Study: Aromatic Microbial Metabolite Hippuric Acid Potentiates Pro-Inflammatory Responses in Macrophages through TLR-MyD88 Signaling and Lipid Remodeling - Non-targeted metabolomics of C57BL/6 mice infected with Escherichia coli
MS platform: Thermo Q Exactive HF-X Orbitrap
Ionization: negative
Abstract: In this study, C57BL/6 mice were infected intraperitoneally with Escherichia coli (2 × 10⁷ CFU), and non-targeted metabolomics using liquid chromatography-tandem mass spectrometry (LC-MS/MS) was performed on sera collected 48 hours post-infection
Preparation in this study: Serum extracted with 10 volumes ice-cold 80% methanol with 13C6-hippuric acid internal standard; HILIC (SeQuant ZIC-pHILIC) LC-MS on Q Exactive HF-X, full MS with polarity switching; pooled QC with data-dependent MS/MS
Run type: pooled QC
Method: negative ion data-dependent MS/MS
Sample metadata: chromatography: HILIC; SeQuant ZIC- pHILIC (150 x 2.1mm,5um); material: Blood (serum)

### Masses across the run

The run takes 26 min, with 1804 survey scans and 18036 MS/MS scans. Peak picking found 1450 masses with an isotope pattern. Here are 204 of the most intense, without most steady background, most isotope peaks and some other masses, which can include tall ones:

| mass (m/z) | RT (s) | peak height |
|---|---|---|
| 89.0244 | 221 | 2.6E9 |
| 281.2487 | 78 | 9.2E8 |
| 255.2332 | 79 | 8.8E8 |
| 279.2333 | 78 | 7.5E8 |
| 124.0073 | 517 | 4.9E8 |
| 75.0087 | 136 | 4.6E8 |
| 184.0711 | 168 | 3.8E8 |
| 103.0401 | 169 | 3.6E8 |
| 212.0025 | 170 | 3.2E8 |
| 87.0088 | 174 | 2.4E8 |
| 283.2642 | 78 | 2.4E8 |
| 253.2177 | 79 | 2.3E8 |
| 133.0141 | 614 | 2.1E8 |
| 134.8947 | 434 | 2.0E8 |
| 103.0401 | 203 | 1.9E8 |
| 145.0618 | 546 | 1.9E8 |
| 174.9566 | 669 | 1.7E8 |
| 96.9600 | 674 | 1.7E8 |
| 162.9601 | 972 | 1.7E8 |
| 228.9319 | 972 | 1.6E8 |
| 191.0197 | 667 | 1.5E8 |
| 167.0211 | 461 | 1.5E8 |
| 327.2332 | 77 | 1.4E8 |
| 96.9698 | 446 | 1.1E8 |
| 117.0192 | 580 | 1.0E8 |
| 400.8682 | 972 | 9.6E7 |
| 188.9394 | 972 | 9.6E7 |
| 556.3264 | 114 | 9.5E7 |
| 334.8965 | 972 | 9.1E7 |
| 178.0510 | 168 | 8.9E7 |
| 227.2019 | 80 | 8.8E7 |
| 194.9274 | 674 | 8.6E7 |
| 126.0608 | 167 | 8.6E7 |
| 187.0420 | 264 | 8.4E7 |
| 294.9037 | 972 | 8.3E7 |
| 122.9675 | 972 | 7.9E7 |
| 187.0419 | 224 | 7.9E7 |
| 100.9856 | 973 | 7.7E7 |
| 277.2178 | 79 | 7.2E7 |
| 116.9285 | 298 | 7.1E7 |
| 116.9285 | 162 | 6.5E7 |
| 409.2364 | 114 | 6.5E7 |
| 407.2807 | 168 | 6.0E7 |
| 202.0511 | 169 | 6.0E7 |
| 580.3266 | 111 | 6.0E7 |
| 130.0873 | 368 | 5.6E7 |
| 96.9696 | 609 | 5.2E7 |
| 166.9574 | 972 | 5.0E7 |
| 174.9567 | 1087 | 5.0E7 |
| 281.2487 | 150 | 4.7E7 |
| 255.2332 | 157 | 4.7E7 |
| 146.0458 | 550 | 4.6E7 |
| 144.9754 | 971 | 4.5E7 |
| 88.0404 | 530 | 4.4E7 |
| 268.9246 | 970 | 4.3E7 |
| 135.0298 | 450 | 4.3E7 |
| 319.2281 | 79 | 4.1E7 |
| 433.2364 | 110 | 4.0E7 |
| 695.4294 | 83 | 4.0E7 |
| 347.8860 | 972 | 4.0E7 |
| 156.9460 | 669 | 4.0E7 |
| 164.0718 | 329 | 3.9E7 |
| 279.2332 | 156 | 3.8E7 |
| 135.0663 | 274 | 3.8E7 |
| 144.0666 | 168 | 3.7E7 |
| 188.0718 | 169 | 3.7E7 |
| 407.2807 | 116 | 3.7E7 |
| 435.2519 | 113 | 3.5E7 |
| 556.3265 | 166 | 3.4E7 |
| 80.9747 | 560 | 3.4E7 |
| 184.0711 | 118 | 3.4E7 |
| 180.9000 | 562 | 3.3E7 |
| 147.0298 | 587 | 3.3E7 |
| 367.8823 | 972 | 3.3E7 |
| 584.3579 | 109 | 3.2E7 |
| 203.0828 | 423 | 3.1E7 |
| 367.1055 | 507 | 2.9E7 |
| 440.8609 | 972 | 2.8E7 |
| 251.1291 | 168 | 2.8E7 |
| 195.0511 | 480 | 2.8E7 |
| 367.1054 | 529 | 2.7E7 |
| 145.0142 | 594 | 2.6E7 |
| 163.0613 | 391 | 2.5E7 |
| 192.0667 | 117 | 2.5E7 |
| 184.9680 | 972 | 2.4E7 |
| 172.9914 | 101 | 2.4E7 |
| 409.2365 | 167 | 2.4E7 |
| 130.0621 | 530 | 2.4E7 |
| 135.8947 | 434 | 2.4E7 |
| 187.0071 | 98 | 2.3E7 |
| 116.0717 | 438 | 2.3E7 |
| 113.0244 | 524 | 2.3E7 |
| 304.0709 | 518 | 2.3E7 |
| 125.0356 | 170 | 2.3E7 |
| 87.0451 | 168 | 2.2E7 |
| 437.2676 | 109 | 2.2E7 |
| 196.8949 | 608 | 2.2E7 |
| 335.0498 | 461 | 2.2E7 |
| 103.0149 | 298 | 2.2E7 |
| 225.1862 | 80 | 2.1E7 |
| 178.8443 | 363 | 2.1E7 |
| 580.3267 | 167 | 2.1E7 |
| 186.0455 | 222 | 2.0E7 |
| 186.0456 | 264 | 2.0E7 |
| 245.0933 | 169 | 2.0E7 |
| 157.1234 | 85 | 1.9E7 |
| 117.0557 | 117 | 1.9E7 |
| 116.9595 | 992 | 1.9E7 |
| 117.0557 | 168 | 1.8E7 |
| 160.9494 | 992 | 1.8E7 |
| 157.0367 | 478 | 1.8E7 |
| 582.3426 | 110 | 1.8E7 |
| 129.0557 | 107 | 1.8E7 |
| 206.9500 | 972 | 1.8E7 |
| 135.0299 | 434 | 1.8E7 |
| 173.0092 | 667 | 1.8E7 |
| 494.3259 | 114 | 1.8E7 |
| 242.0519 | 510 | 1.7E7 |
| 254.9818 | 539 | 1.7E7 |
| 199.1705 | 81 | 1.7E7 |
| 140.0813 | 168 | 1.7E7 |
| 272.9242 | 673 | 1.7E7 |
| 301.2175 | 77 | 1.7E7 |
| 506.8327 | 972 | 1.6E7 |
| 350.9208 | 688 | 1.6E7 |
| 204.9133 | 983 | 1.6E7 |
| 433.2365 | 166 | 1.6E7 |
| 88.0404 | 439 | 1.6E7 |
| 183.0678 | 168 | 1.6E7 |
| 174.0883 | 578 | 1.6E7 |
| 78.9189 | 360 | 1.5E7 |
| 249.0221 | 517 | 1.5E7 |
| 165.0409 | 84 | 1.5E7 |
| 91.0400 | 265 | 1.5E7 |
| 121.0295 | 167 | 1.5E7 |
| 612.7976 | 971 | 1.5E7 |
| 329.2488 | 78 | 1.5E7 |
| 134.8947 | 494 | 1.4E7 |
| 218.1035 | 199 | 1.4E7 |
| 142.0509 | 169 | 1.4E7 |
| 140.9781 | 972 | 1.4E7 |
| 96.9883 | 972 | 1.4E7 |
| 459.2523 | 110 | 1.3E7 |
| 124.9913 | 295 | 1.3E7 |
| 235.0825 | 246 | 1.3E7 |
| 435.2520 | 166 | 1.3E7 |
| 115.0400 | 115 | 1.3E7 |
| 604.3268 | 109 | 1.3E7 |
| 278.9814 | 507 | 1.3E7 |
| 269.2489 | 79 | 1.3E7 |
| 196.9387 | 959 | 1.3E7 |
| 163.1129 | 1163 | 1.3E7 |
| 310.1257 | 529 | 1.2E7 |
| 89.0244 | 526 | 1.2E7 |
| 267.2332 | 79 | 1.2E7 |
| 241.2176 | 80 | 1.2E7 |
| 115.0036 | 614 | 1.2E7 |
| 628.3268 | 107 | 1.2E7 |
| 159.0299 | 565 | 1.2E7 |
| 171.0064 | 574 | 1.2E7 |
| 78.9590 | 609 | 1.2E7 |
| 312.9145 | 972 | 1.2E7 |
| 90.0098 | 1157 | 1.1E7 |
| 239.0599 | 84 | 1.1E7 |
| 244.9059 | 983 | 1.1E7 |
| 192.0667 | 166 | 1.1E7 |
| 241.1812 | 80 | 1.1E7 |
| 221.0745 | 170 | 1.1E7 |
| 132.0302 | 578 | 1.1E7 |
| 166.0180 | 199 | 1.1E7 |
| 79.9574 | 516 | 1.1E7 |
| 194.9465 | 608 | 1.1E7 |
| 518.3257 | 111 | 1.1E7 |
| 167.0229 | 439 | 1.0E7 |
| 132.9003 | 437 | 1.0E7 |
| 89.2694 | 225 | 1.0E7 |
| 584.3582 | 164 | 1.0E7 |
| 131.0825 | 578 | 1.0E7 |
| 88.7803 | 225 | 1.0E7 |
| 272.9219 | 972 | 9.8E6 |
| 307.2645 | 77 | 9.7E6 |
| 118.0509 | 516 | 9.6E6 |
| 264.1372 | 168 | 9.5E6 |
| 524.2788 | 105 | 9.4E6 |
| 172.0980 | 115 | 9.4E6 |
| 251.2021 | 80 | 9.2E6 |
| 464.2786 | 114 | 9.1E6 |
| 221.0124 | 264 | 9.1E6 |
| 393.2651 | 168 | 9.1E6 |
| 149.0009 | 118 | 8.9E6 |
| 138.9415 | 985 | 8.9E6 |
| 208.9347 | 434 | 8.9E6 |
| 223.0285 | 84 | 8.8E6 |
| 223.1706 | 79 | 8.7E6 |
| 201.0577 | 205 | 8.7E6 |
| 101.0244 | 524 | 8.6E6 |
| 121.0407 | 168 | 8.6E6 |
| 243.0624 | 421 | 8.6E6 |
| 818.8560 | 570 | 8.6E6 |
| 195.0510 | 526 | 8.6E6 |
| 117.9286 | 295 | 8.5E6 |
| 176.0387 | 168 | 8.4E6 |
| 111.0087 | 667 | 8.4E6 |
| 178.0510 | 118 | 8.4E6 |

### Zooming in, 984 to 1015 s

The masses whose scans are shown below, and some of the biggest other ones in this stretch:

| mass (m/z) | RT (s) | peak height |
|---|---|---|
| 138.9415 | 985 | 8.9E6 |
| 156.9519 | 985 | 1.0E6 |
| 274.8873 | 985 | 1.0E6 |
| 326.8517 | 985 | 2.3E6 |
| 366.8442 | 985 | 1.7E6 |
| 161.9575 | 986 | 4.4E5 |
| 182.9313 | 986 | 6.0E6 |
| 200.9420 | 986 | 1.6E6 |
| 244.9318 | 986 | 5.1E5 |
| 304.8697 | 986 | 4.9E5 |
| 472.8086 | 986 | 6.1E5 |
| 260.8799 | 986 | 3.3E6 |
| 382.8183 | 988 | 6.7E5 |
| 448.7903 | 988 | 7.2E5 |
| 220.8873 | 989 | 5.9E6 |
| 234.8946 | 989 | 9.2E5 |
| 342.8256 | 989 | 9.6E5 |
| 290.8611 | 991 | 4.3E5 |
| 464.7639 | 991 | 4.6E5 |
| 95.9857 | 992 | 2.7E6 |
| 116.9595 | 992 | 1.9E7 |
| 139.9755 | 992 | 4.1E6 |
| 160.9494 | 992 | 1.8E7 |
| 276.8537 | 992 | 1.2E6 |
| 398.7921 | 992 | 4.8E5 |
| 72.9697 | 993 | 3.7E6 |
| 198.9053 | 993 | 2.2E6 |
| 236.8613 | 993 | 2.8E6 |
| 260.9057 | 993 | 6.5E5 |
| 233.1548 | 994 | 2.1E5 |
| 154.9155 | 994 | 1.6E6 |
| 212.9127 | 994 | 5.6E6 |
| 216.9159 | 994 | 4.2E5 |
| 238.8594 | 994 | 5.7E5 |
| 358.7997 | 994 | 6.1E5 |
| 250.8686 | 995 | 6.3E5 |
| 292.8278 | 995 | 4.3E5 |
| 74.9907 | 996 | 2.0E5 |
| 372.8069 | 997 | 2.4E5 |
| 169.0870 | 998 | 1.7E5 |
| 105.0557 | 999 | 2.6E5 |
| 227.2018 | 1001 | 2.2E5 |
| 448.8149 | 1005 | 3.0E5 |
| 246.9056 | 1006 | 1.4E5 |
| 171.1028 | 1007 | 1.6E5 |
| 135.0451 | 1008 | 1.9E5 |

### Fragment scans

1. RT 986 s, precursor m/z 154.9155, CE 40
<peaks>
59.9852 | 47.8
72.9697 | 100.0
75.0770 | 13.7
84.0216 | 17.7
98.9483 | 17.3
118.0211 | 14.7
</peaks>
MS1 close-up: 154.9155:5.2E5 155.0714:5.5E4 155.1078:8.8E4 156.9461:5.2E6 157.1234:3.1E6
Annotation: Likely inorganic or metal-containing ion.

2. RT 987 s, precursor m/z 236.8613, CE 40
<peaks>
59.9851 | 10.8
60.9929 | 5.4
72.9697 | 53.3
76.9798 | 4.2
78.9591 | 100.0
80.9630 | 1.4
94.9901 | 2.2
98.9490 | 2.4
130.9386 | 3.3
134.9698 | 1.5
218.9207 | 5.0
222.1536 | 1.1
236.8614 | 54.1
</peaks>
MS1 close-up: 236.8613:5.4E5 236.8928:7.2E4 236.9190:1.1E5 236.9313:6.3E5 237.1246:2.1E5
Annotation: Likely inorganic or metal-containing ion. The spectrum may be mixed.

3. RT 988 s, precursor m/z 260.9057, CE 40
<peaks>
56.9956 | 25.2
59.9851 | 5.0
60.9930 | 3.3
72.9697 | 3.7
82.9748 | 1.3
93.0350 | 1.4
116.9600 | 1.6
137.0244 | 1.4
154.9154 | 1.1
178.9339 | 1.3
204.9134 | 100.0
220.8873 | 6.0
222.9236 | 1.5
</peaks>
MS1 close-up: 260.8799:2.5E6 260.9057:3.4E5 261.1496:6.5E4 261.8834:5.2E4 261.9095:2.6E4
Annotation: Likely inorganic or metal-containing ion. The spectrum may be mixed.

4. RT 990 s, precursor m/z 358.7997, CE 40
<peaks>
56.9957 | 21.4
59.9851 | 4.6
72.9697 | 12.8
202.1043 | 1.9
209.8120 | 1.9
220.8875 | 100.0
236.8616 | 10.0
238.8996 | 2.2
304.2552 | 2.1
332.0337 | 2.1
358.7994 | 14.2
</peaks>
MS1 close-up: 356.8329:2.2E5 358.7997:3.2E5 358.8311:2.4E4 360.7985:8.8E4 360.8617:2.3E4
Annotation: Likely inorganic or metal-containing ion.

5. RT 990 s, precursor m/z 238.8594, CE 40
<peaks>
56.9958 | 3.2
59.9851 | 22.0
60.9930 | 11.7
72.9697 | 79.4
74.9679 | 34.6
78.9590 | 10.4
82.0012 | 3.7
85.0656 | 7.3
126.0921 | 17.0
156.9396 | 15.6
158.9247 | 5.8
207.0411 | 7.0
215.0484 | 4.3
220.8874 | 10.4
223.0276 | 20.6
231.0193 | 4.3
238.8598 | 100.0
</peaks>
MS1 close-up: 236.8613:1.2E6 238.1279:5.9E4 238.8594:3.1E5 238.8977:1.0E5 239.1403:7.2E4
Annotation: Likely inorganic or metal-containing ion.

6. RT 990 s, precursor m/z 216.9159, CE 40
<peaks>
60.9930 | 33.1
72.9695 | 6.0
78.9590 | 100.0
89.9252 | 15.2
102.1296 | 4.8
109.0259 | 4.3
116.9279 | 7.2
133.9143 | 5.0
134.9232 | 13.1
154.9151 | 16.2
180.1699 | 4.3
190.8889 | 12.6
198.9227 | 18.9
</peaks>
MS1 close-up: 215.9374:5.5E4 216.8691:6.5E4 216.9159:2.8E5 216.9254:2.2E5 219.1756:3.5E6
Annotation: Likely inorganic or metal-containing ion. The spectrum may be mixed.

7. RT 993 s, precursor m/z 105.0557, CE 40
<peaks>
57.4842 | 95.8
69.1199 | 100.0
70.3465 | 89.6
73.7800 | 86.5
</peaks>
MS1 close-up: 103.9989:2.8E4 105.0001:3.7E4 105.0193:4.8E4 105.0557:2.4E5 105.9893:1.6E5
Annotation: Best ion formula, uncertain: C4H9O3-. This ion alone may not settle the call. Much of the strong signal is not assigned to this ion.

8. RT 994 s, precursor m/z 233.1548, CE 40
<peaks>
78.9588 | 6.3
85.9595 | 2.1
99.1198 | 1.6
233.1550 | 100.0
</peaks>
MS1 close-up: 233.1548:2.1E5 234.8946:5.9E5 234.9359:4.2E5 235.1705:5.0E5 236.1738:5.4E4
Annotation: Best ion formula, uncertain: C15H21O2-.

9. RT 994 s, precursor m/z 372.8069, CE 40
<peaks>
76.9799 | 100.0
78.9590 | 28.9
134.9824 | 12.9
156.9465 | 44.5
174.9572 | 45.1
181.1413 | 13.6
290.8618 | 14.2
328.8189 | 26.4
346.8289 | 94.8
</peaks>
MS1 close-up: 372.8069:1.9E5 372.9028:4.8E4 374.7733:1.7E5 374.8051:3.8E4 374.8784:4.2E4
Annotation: Likely inorganic or metal-containing ion.

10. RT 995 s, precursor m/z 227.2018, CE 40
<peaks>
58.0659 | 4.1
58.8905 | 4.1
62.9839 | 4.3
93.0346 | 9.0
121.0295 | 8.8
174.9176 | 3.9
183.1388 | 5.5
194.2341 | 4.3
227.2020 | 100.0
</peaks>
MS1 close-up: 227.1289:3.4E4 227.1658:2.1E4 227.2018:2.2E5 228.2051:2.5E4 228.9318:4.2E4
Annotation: Best ion formula, uncertain: C14H27O2-.

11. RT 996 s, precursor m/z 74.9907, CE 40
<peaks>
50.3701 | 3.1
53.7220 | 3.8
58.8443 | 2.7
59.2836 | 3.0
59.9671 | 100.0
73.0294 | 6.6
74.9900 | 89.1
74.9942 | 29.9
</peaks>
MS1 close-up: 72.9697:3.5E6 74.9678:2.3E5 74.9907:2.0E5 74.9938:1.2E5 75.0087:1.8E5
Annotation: Ion C2H3OS-, likely [M-H]- of C2H4OS; structure open. The spectrum may be mixed.
Ranked candidates for C2H4OS [M-H]-: Thioacetic acid, CC(=O)S 0.49 | not listed 0.51

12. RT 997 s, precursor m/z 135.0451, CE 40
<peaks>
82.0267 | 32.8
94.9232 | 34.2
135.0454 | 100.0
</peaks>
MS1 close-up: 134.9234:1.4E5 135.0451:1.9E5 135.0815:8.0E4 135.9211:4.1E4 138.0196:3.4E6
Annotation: Composition C8H7O2-; not identified further. A better scan would help confirm this. The spectrum may be mixed.

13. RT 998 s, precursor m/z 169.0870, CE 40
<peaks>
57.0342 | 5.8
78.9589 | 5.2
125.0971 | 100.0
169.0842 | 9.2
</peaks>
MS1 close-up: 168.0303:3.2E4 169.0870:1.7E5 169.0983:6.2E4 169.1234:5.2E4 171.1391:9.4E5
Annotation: Ion C9H13O3-, likely [M-H]- of C9H14O3; structure open.
Peaks: 125.0971: C8H13O- | 57.0342: C3H5O-

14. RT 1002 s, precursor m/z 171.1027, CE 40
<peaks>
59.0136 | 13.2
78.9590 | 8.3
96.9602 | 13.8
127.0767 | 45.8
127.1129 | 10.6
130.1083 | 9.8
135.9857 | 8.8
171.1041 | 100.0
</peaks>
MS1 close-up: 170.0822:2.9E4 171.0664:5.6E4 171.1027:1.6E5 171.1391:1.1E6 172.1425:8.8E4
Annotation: Composition C9H15O3-; not identified further.
Peaks: 171.1041: C9H15O3- (precursor) | 127.1129: C8H15O- | 127.0767: C7H11O2- | 59.0136: C2H3O2-

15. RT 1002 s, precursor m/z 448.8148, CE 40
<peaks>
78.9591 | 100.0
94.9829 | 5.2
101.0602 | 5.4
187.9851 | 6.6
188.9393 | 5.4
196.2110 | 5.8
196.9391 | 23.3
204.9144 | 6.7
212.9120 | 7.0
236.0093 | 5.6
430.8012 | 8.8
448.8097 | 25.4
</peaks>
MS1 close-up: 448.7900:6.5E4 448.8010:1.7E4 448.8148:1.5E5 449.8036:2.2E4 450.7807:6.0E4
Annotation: Likely inorganic or metal-containing ion.

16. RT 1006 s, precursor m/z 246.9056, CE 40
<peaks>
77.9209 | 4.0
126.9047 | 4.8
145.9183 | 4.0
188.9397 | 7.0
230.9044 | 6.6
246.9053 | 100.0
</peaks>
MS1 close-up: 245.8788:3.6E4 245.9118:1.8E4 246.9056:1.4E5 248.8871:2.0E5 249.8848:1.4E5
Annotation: Likely inorganic or metal-containing ion.

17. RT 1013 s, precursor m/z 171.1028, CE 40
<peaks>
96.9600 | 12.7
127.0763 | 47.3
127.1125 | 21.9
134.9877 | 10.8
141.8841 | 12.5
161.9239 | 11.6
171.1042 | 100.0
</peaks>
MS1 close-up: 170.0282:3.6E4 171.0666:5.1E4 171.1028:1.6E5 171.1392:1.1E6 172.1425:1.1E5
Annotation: Composition C9H15O3-; not identified further.
Peaks: 171.1042: C9H15O3- (precursor) | 127.1125: C8H15O- | 127.0763: C7H11O2-

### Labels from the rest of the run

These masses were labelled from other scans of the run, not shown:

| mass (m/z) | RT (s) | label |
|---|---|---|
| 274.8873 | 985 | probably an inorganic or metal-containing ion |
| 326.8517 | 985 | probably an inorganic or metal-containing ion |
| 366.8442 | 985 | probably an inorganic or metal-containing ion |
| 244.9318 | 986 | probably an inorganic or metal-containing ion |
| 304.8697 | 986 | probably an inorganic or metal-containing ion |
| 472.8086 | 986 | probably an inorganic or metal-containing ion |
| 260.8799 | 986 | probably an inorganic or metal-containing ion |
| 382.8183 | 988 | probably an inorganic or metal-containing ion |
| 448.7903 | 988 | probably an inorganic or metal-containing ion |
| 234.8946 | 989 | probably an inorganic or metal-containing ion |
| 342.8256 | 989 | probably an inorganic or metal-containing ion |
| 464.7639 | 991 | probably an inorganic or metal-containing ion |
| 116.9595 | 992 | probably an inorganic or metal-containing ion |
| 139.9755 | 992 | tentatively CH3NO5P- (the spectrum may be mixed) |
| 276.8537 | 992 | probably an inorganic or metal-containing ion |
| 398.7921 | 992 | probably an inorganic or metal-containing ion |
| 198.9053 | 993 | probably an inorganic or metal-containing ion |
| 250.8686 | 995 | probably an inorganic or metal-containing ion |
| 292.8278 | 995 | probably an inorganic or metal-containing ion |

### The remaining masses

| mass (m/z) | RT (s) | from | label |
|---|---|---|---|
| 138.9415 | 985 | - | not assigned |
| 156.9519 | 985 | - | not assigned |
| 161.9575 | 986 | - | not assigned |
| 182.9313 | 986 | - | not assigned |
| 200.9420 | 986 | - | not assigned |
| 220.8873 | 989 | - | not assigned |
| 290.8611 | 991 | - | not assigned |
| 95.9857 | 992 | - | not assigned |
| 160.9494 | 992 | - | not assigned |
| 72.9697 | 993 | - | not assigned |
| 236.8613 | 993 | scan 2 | probably an inorganic or metal-containing ion |
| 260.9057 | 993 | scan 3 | probably an inorganic or metal-containing ion |
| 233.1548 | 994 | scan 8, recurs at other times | tentatively C15H21O2- (perhaps background, or a peak's tail) |
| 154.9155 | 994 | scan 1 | probably an inorganic or metal-containing ion |
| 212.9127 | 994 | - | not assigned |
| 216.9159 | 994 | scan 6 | probably an inorganic or metal-containing ion |
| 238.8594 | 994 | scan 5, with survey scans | probably an isotope peak of 236.8613 |
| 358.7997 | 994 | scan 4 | probably an inorganic or metal-containing ion |
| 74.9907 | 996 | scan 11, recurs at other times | probably C2H4OS [M-H]- (the spectrum may be mixed) (perhaps background, or a peak's tail) |
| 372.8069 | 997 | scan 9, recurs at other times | probably an inorganic or metal-containing ion (perhaps background, or a peak's tail) |
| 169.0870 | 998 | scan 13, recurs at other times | probably C9H14O3 [M-H]- (perhaps background, or a peak's tail) |
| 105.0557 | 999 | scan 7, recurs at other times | tentatively C4H9O3- (the spectrum may be mixed) (perhaps background, or a peak's tail) |
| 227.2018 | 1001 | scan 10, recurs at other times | tentatively C14H27O2- (perhaps background, or a peak's tail) |
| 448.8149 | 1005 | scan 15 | probably an inorganic or metal-containing ion |
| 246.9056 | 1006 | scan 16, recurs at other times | probably an inorganic or metal-containing ion (perhaps background, or a peak's tail) |
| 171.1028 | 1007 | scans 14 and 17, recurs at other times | C9H15O3- (perhaps background, or a peak's tail) |
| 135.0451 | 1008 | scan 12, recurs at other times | probably C8H7O2- (the spectrum may be mixed) (perhaps background, or a peak's tail) |